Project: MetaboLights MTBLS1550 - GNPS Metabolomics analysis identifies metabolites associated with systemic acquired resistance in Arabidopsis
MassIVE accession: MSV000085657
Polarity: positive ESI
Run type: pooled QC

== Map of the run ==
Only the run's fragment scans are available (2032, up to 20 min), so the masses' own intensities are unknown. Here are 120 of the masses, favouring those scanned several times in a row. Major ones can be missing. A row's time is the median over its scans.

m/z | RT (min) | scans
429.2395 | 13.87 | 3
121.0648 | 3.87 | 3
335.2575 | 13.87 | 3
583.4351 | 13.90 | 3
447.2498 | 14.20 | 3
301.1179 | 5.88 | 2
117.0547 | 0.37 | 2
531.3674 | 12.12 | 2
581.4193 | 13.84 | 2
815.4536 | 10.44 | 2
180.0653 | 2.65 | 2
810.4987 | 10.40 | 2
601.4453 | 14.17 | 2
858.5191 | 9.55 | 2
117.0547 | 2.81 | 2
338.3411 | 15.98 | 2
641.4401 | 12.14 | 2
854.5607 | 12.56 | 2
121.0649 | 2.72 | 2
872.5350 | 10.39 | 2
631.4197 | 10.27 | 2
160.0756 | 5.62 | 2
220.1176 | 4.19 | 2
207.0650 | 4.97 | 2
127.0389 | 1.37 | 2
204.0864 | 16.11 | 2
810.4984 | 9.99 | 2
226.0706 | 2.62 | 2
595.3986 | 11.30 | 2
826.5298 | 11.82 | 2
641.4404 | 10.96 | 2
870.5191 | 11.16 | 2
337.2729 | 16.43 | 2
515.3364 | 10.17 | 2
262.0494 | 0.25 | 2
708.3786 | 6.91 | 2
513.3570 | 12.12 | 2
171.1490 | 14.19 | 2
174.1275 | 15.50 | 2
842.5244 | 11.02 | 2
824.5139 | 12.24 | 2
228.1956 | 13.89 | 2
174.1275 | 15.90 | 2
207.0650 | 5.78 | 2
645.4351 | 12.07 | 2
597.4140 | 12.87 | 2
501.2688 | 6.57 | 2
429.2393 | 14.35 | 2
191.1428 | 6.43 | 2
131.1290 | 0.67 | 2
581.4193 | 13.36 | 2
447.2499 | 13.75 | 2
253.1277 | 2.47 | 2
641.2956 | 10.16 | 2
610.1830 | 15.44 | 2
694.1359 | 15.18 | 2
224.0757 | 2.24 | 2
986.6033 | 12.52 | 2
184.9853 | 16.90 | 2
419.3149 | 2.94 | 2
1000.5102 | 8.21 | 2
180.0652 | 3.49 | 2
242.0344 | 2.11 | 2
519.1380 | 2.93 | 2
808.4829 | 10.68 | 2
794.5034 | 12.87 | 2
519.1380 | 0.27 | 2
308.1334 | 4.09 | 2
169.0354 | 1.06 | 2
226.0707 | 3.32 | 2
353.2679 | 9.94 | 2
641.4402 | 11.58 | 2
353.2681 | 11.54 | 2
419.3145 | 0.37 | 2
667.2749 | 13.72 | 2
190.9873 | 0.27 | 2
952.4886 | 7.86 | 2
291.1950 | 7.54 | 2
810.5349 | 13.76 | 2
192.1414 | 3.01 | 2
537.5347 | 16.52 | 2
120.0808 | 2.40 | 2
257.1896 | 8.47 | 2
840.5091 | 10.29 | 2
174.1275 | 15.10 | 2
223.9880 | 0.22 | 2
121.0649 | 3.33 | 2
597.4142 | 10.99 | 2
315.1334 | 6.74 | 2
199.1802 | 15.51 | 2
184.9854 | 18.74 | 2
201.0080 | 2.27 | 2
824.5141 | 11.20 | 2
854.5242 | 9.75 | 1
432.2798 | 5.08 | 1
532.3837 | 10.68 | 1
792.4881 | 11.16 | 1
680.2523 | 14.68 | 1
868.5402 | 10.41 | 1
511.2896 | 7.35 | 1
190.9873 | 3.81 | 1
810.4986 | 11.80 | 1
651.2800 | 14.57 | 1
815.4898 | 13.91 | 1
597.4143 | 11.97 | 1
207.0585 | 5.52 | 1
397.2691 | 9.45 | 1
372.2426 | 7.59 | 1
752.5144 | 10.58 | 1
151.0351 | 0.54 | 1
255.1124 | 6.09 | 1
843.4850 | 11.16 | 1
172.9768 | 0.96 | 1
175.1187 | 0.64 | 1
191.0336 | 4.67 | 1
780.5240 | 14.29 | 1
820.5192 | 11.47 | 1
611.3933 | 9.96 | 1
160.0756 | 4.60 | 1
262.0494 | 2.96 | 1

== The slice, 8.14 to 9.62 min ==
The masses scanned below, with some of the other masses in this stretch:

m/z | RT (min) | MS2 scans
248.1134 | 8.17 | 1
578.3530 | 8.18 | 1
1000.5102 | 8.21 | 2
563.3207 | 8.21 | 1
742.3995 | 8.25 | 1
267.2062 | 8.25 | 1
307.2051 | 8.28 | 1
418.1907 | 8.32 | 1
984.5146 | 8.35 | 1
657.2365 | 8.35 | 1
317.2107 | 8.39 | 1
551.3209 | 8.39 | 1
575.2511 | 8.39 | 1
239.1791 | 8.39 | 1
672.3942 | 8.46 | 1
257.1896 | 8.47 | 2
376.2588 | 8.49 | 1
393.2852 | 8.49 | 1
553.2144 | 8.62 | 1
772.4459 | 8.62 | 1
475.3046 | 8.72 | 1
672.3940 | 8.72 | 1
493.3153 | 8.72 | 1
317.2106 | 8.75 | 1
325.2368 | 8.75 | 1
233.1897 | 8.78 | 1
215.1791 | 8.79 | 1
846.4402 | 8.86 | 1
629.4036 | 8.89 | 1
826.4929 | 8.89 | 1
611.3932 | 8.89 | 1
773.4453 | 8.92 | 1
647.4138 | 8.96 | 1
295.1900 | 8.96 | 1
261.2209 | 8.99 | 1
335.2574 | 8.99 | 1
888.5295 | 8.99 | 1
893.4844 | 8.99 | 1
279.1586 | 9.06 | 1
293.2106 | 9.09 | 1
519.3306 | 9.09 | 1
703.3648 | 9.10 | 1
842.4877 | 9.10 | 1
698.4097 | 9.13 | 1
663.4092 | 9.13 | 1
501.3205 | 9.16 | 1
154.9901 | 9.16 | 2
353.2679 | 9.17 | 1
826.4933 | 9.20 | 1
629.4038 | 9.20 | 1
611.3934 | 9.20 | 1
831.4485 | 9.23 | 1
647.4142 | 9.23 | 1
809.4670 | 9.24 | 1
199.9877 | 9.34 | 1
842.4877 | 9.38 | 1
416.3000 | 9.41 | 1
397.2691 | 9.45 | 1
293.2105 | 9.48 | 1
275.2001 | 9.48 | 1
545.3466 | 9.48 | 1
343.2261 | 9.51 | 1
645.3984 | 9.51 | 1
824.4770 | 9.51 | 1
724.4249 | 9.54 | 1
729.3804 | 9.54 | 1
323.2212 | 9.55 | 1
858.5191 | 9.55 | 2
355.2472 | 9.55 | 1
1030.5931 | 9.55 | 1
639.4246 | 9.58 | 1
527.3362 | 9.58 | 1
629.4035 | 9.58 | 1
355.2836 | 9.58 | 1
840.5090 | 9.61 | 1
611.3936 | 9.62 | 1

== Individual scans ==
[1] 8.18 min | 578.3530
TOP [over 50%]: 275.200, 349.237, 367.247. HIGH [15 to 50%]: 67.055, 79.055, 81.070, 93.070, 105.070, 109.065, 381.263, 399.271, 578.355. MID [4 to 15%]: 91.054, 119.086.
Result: Ion C28H52NO11+, likely [M+NH4]+ of C28H48O11; structure open. A better scan would help confirm this. Estimated probability 0.71.
Peaks:
67.055: C5H7+
79.055: C6H7+
81.070: C6H9+
91.054: C7H7+
93.070: C7H9+
105.070: C8H9+
109.065: C7H9O+
119.086: C9H11+
275.200: C18H27O2+
367.247: C21H35O5+
381.263: C22H37O5+
578.355: C28H52NO11+ (precursor)

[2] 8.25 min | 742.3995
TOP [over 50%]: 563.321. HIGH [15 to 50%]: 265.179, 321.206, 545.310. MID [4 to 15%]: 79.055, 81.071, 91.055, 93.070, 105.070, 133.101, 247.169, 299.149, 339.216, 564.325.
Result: Ion formula probably C37H60NO14+. Estimated probability 0.70.
Peaks:
79.055: C6H7+
81.071: C6H9+
91.055: C7H7+
93.070: C7H9+
105.070: C8H9+
133.101: C10H13+
247.169: C16H23O2+
299.149: C15H23O6+
321.206: C19H29O4+
339.216: C19H31O5+
563.321: C31H47O9+

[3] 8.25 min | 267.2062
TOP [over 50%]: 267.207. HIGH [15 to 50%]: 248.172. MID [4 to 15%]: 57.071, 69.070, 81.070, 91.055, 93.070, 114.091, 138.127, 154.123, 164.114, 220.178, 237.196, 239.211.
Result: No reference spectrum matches. No confident formula. Precursor loses CO to 239.211, CH2O to 237.196. Low-mass fragments fit 154.123 C9H16NO+, 114.091 C6H12NO+, 93.070 C7H9+, 91.055 C7H7+, 81.070 C6H9+, 69.070 C5H9+. Commonly read as 91.055 (benzyl or tropylium), though other structures fit.

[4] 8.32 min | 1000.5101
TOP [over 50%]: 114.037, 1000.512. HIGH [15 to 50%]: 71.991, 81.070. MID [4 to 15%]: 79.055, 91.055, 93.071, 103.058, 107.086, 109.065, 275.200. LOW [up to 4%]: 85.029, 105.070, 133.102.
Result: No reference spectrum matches. No confident formula. Low-mass fragments fit 109.065 C7H9O+, 107.086 C8H11+, 93.071 C7H9+, 91.055 C7H7+, 81.070 C6H9+, 79.055 C6H7+.

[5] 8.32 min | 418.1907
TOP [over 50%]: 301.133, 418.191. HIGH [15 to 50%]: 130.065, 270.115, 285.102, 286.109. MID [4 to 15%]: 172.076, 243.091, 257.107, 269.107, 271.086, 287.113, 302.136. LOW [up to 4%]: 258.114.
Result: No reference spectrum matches. No confident formula. Low-mass fragments fit 130.065 C9H8N+. Commonly read as 130.065 (indole methylene), though other structures fit.

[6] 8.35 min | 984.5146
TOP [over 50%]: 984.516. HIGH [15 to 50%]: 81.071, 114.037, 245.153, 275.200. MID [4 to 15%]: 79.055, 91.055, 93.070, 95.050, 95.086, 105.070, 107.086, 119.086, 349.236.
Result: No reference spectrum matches. No confident formula. Low-mass fragments fit 119.086 C9H11+, 107.086 C8H11+, 105.070 C8H9+, 95.086 C7H11+, 95.050 C6H7O+, 93.070 C7H9+, 91.055 C7H7+, 81.071 C6H9+, 79.055 C6H7+. Commonly read as 91.055 (benzyl or tropylium), though other structures fit.

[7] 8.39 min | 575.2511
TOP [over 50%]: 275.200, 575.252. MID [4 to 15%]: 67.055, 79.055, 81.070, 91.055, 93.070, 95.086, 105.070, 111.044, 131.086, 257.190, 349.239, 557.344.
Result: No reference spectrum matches. Tentative formulas, best first: C27H43O11S+, score 0.18; C34H36N2NaO5+, score 0.10. Low-mass fragments fit 131.086 C10H11+, 111.044 C6H7O2+, 105.070 C8H9+, 95.086 C7H11+, 93.070 C7H9+, 91.055 C7H7+, 81.070 C6H9+, 79.055 C6H7+, 67.055 C5H7+. Commonly read as 91.055 (benzyl or tropylium), though other structures fit.

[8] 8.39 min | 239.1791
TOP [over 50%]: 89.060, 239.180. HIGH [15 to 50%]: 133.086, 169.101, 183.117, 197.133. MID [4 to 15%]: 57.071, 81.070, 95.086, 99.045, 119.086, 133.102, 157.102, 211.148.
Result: Ion formula probably C18H23+. Estimated probability 0.77.
Peaks:
57.071: C4H9+
81.070: C6H9+
95.086: C7H11+
119.086: C9H11+
133.102: C10H13+
157.102: C12H13+ (loss of C6H10)
169.101: C13H13+ (loss of C5H10)
183.117: C14H15+ (loss of C4H8)
197.133: C15H17+ (loss of C3H6)
211.148: C16H19+ (loss of C2H4)
239.180: C18H23+ (precursor)

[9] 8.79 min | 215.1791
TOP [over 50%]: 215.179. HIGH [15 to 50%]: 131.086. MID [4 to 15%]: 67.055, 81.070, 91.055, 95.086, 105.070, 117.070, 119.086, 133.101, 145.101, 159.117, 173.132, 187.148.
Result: Ion formula C16H23+; adduct and structure open. Estimated probability 1.00.
Peaks:
67.055: C5H7+
81.070: C6H9+
91.055: C7H7+
95.086: C7H11+
105.070: C8H9+
117.070: C9H9+ (loss of C7H14)
119.086: C9H11+ (loss of C7H12)
131.086: C10H11+ (loss of C6H12)
133.101: C10H13+ (loss of C6H10)
145.101: C11H13+ (loss of C5H10)
159.117: C12H15+ (loss of C4H8)
173.132: C13H17+ (loss of C3H6)
187.148: C14H19+ (loss of C2H4)
215.179: C16H23+ (precursor)

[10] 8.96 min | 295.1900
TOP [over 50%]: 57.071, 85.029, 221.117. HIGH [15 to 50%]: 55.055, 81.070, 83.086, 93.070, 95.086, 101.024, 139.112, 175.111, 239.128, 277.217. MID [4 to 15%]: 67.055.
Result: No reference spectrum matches. No confident formula. Precursor loses C4H8 to 239.128. Low-mass fragments fit 139.112 C9H15O+, 101.024 C4H5O3+, 95.086 C7H11+, 93.070 C7H9+, 85.029 C4H5O2+, 83.086 C6H11+, 81.070 C6H9+, 67.055 C5H7+.

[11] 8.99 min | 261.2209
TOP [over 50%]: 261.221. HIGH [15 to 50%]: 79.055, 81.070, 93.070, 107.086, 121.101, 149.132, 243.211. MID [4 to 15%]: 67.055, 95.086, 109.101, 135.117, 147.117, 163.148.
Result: Ion formula C18H29O+; adduct and structure open. Estimated probability 1.00.
Peaks:
67.055: C5H7+
79.055: C6H7+
81.070: C6H9+
93.070: C7H9+
95.086: C7H11+
107.086: C8H11+
109.101: C8H13+
121.101: C9H13+
135.117: C10H15+
147.117: C11H15+
149.132: C11H17+
163.148: C12H19+ (loss of C6H10O)
243.211: C18H27+ (loss of H2O)
261.221: C18H29O+ (precursor)

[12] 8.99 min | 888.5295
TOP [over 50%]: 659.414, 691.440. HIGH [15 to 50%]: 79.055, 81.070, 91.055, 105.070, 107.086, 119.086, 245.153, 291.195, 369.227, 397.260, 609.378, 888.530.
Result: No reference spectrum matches. No confident formula. Low-mass fragments fit 119.086 C9H11+, 107.086 C8H11+, 105.070 C8H9+, 91.055 C7H7+, 81.070 C6H9+, 79.055 C6H7+. Commonly read as 91.055 (benzyl or tropylium), though other structures fit.

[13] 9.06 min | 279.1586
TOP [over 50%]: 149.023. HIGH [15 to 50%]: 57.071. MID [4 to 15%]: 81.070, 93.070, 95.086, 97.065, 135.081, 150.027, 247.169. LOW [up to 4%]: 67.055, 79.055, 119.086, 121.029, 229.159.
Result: Ion C16H23O4+, likely [M+H]+ of C16H22O4; structure open. Estimated probability 0.95. Class: Benzene and substituted derivatives.
Peaks:
57.071: C4H9+
81.070: C6H9+
93.070: C7H9+
95.086: C7H11+
97.065: C6H9O+
135.081: C9H11O+
149.023: C8H5O3+

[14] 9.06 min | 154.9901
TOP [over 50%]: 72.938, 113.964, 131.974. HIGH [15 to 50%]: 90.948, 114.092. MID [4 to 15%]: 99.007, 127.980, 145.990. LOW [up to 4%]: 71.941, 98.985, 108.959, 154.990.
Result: Reads as inorganic or metal-containing ion. Estimated probability 0.80.

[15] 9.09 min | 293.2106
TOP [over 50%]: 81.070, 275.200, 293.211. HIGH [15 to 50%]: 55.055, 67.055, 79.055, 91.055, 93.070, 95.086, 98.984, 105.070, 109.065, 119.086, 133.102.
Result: Ion formula C18H29O3+; adduct and structure open. Estimated probability 1.00. Class: Fatty Acyls.
Peaks:
55.055: C4H7+
67.055: C5H7+
79.055: C6H7+
81.070: C6H9+
91.055: C7H7+
93.070: C7H9+
95.086: C7H11+
105.070: C8H9+
109.065: C7H9O+
119.086: C9H11+
133.102: C10H13+
275.200: C18H27O2+ (loss of H2O)
293.211: C18H29O3+ (precursor)

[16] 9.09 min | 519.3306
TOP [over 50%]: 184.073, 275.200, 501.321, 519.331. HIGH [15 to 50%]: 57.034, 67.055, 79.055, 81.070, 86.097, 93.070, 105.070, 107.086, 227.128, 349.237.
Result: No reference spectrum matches. No confident formula. Precursor loses H2O to 501.321. Low-mass fragments fit 107.086 C8H11+, 105.070 C8H9+, 93.070 C7H9+, 86.097 C5H12N+, 81.070 C6H9+, 79.055 C6H7+, 67.055 C5H7+.

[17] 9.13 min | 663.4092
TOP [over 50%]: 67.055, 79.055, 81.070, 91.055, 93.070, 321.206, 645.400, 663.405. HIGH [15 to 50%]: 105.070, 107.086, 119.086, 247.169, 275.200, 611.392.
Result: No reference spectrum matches. Tentative formulas, best first: C30H64O13P+, score 0.53; C35H60NaO10+, score 0.18. The first would be C30H63O13P as [M+H]+. If C30H64O13P+: peaks explained: 645.400 C30H62O12P+, 321.206 C19H29O4+, 247.169 C16H23O2+, 119.086 C9H11+, 107.086 C8H11+, 105.070 C8H9+, 93.070 C7H9+, 91.055 C7H7+, 81.070 C6H9+, 79.055 C6H7+, 67.055 C5H7+. Precursor loses H2O to 645.400.

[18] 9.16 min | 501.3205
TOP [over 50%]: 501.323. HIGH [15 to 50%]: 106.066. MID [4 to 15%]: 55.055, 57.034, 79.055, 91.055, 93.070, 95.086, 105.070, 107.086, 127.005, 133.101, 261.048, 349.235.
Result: Ion formula probably C30H45O6+. This ion alone may not settle the call. Estimated probability 0.74.
Peaks:
55.055: C4H7+
57.034: C3H5O+
79.055: C6H7+
91.055: C7H7+
93.070: C7H9+
95.086: C7H11+
105.070: C8H9+
107.086: C8H11+
133.101: C10H13+
501.323: C30H45O6+ (precursor)

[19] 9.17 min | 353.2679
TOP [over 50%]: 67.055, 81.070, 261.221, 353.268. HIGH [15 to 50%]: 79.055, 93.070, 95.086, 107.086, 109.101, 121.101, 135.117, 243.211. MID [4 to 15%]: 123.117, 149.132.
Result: Ion formula C21H37O4+; adduct and structure open. Estimated probability 1.00.
Peaks:
67.055: C5H7+
79.055: C6H7+
81.070: C6H9+
93.070: C7H9+
95.086: C7H11+
107.086: C8H11+
109.101: C8H13+
121.101: C9H13+
123.117: C9H15+
135.117: C10H15+
149.132: C11H17+
243.211: C18H27+
261.221: C18H29O+ (loss of C3H8O3)
353.268: C21H37O4+ (precursor)

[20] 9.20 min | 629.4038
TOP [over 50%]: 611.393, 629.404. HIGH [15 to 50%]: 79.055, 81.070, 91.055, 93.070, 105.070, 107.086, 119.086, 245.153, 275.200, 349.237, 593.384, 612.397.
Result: Ion C37H57O8+, likely [M+H]+ of C37H56O8; structure open. Estimated probability 0.73.
Peaks:
79.055: C6H7+
81.070: C6H9+
91.055: C7H7+
93.070: C7H9+
105.070: C8H9+
107.086: C8H11+
119.086: C9H11+
245.153: C16H21O2+
275.200: C18H27O2+
349.237: C21H33O4+
593.384: C37H53O6+ (loss of 2 H2O)
611.393: C37H55O7+ (loss of H2O)
629.404: C37H57O8+ (precursor)

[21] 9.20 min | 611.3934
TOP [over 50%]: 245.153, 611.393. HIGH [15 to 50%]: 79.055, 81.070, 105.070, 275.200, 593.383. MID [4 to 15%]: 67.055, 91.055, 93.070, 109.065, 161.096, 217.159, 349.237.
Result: Elutes with scan 20, and together they fit one molecule, C37H56O8, as [M+H]+ there and [M+H-H2O]+ here. So this ion is probably C37H55O7+.
Peaks:
67.055: C5H7+
79.055: C6H7+
81.070: C6H9+
91.055: C7H7+
93.070: C7H9+
105.070: C8H9+
109.065: C7H9O+
161.096: C11H13O+
217.159: C15H21O+
245.153: C16H21O2+
275.200: C18H27O2+
349.237: C21H33O4+
611.393: C37H55O7+ (precursor)

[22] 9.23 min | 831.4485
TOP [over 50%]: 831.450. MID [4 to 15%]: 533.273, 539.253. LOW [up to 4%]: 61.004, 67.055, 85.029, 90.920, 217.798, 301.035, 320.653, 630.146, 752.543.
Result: Ion formula probably C43H68NaO14+.

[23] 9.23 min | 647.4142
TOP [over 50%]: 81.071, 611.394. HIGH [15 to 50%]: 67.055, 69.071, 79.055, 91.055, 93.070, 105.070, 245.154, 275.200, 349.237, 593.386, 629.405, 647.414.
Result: Ion formula probably C37H59O9+. Estimated probability 0.74.
Peaks:
67.055: C5H7+
69.071: C5H9+
79.055: C6H7+
81.071: C6H9+
91.055: C7H7+
93.070: C7H9+
105.070: C8H9+
245.154: C16H21O2+
275.200: C18H27O2+
593.386: C37H53O6+ (loss of 3 H2O)
611.394: C37H55O7+ (loss of 2 H2O)
629.405: C37H57O8+ (loss of H2O)
647.414: C37H59O9+ (precursor)

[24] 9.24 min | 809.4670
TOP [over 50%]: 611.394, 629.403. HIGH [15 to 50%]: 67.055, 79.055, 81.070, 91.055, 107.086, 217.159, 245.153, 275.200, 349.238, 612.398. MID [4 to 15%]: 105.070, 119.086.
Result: Ion formula C43H69O14+; adduct and structure open. Estimated probability 0.94.
Peaks:
67.055: C5H7+
79.055: C6H7+
81.070: C6H9+
91.055: C7H7+
105.070: C8H9+
107.086: C8H11+
119.086: C9H11+
217.159: C15H21O+
245.153: C16H21O2+
275.200: C18H27O2+
349.238: C21H33O4+
611.394: C37H55O7+

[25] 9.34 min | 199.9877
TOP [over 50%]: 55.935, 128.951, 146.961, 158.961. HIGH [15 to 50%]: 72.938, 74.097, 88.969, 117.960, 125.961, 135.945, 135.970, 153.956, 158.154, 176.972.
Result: Reads as inorganic or metal-containing ion. Estimated probability 0.80.

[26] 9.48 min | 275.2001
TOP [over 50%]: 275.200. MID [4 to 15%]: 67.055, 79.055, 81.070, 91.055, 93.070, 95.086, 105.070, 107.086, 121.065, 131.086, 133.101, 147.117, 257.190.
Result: Ion formula C18H27O2+; adduct and structure open. Estimated probability 1.00. Class: Fatty Acyls.
Peaks:
67.055: C5H7+
79.055: C6H7+
81.070: C6H9+
91.055: C7H7+
93.070: C7H9+
95.086: C7H11+
105.070: C8H9+
107.086: C8H11+
121.065: C8H9O+
131.086: C10H11+
133.101: C10H13+
147.117: C11H15+
257.190: C18H25O+ (loss of H2O)
275.200: C18H27O2+ (precursor)

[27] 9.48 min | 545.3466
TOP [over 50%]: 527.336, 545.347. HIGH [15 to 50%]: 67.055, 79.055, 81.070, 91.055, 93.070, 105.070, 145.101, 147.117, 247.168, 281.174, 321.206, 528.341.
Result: Ion formula C32H49O7+; adduct and structure open. Estimated probability 0.91.
Peaks:
67.055: C5H7+
79.055: C6H7+
81.070: C6H9+
91.055: C7H7+
93.070: C7H9+
105.070: C8H9+
145.101: C11H13+
147.117: C11H15+
321.206: C19H29O4+
527.336: C32H47O6+ (loss of H2O)
545.347: C32H49O7+ (precursor)

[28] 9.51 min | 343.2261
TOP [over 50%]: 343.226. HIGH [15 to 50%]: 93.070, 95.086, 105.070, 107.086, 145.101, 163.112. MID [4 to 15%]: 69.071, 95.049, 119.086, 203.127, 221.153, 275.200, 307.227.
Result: Ion formula C22H31O3+; adduct and structure open. Estimated probability 0.95.
Peaks:
69.071: C5H9+
93.070: C7H9+
95.049: C6H7O+
95.086: C7H11+
105.070: C8H9+
107.086: C8H11+
119.086: C9H11+
145.101: C11H13+
163.112: C11H15O+
221.153: C14H21O2+
275.200: C18H27O2+ (loss of C4H4O)
343.226: C22H31O3+ (precursor)

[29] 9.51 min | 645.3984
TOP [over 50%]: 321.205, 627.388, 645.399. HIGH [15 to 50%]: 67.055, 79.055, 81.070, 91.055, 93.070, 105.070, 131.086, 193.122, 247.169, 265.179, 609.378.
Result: Ion formula probably C37H57O9+. Estimated probability 0.70.
Peaks:
67.055: C5H7+
79.055: C6H7+
81.070: C6H9+
91.055: C7H7+
93.070: C7H9+
105.070: C8H9+
131.086: C10H11+
193.122: C12H17O2+
247.169: C16H23O2+
265.179: C16H25O3+
609.378: C37H53O7+ (loss of 2 H2O)
627.388: C37H55O8+ (loss of H2O)
645.399: C37H57O9+ (precursor)

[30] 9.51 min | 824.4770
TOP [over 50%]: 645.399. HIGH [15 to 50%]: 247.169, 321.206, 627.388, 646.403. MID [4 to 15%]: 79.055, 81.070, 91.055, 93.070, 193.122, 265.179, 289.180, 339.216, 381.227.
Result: Ion formula probably C43H70NO14+.

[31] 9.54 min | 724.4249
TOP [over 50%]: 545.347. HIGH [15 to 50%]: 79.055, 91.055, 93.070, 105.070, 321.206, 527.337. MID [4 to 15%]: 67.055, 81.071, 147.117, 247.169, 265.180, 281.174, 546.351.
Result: Ion formula probably C38H62NO12+. Estimated probability 0.53.
Peaks:
67.055: C5H7+
79.055: C6H7+
81.071: C6H9+
91.055: C7H7+
93.070: C7H9+
105.070: C8H9+
147.117: C11H15+
247.169: C16H23O2+
265.180: C16H25O3+
321.206: C19H29O4+
527.337: C32H47O6+
545.347: C32H49O7+

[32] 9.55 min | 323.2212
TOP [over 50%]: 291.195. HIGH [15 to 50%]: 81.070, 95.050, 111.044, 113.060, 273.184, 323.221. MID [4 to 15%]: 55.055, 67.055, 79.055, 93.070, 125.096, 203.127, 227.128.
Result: Ion formula C19H31O4+; adduct and structure open. Estimated probability 0.99.
Peaks:
55.055: C4H7+
67.055: C5H7+
79.055: C6H7+
81.070: C6H9+
93.070: C7H9+
95.050: C6H7O+
111.044: C6H7O2+
113.060: C6H9O2+
125.096: C8H13O+
203.127: C10H19O4+
227.128: C12H19O4+ (loss of C7H12)
323.221: C19H31O4+ (precursor)

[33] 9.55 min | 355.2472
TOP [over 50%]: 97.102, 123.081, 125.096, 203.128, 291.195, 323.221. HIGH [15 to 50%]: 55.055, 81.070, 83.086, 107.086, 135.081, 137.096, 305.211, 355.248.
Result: Ion C20H35O5+, likely [M+H]+ of C20H34O5; structure open. Estimated probability 0.90.
Peaks:
55.055: C4H7+
81.070: C6H9+
83.086: C6H11+
97.102: C7H13+
107.086: C8H11+
123.081: C8H11O+
125.096: C8H13O+
135.081: C9H11O+
137.096: C9H13O+
203.128: C10H19O4+
291.195: C18H27O3+
305.211: C19H29O3+
323.221: C19H31O4+ (loss of CH4O)
355.248: C20H35O5+ (precursor)

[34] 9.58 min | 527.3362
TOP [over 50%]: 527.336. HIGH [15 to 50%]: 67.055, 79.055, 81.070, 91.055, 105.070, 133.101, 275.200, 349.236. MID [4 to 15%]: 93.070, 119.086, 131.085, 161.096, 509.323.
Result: Ion formula probably C32H47O6+. Estimated probability 0.59.
Peaks:
67.055: C5H7+
79.055: C6H7+
81.070: C6H9+
91.055: C7H7+
93.070: C7H9+
105.070: C8H9+
119.086: C9H11+
131.085: C10H11+
133.101: C10H13+
161.096: C11H13O+
275.200: C18H27O2+
527.336: C32H47O6+ (precursor)

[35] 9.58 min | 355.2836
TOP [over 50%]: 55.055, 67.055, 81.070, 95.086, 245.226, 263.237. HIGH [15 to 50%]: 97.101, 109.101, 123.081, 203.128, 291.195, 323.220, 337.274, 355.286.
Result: Ion formula C21H39O4+; adduct and structure open. Estimated probability 1.00.
Peaks:
55.055: C4H7+
67.055: C5H7+
81.070: C6H9+
95.086: C7H11+
97.101: C7H13+
109.101: C8H13+
123.081: C8H11O+
203.128: C10H19O4+
245.226: C18H29+
263.237: C18H31O+ (loss of C3H8O3)
337.274: C21H37O3+ (loss of H2O)
355.286: C21H39O4+ (precursor)

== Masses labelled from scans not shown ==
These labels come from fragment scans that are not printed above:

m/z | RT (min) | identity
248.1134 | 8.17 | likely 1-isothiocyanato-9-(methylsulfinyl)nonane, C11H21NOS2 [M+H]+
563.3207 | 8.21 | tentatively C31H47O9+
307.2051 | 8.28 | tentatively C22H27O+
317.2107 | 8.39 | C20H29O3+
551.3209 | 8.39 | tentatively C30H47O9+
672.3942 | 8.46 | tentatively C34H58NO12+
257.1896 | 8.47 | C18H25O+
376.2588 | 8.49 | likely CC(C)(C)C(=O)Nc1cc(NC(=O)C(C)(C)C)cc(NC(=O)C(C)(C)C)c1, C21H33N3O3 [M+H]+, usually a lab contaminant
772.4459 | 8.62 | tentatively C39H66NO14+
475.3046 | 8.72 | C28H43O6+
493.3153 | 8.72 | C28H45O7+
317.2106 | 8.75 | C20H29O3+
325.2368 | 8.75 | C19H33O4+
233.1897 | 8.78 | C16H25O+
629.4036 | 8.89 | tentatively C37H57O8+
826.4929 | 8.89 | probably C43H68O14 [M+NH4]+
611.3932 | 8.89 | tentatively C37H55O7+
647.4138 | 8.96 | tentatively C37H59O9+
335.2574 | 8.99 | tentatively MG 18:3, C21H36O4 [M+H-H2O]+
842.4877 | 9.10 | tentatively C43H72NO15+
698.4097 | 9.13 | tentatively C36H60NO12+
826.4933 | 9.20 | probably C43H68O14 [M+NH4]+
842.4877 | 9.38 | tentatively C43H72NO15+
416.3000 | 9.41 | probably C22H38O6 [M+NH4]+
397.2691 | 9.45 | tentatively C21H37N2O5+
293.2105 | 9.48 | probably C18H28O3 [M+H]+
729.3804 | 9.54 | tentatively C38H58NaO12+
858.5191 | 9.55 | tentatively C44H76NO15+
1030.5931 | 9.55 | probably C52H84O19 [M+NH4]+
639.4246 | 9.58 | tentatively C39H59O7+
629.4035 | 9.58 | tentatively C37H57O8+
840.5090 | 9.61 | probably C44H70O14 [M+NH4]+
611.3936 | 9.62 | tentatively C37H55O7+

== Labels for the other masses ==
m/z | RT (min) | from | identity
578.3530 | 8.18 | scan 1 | probably C28H48O11 [M+NH4]+
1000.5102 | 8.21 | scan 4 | unknown
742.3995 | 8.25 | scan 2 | tentatively C37H60NO14+
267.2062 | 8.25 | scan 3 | unknown
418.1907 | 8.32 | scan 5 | unknown
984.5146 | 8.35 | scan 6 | unknown
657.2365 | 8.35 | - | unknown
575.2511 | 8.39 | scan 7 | unknown
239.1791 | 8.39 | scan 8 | tentatively C18H23+
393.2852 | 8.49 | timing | probably [M+NH4]+ of the molecule that gives 376.2588 (C21H33N3O3), usually a lab contaminant
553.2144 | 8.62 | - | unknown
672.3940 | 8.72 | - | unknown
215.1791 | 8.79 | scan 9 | C16H23+
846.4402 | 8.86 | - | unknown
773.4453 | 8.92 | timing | probably [M+H-2H2O]+ of the molecule that gives 826.4929 (C43H68O14)
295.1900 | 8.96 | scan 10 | unknown
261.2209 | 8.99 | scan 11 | C18H29O+
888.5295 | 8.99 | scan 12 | unknown
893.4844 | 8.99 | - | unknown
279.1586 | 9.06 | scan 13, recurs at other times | probably C16H22O4 [M+H]+ (perhaps background, or a peak's tail)
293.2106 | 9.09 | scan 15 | C18H29O3+
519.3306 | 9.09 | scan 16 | unknown
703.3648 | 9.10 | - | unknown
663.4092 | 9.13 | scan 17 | unknown
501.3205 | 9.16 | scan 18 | tentatively C30H45O6+
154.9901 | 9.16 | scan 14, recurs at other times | probably an inorganic or metal-containing ion (perhaps background, or a peak's tail)
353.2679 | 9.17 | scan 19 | C21H37O4+
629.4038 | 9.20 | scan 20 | probably C37H56O8 [M+H]+
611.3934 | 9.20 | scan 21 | tentatively C37H55O7+
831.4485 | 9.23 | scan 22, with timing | probably [M+Na]+ of the molecule that gives 826.4933 (C43H68O14)
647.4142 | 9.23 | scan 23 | tentatively C37H59O9+
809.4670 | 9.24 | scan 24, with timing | probably [M+H]+ of the molecule that gives 826.4933 (C43H68O14)
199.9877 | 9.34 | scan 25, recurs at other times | probably an inorganic or metal-containing ion (perhaps background, or a peak's tail)
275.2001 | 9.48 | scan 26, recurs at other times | C18H27O2+ (perhaps background, or a peak's tail)
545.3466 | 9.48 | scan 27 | C32H49O7+
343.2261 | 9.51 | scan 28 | C22H31O3+
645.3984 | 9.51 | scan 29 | tentatively C37H57O9+
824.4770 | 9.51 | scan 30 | tentatively C43H70NO14+
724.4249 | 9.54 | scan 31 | tentatively C38H62NO12+
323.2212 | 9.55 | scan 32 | C19H31O4+
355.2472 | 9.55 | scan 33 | probably C20H34O5 [M+H]+
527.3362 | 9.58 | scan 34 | tentatively C32H47O6+
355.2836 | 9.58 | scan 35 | C21H39O4+

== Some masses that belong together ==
- At 8.49 min, 2 masses probably come from one molecule, likely CC(C)(C)C(=O)Nc1cc(NC(=O)C(C)(C)C)cc(NC(=O)C(C)(C)C)c1 (C21H33N3O3), usually a lab contaminant: 376.2588 [M+H]+ and 393.2852 [M+NH4]+.
- At 8.89 min, 2 masses probably come from one molecule, C43H68O14: 826.4929 [M+NH4]+ and 773.4453 [M+H-2H2O]+.
- At 9.20 min, 3 masses probably come from one molecule, C43H68O14: 826.4933 [M+NH4]+, 809.4670 [M+H]+ and 831.4485 [M+Na]+.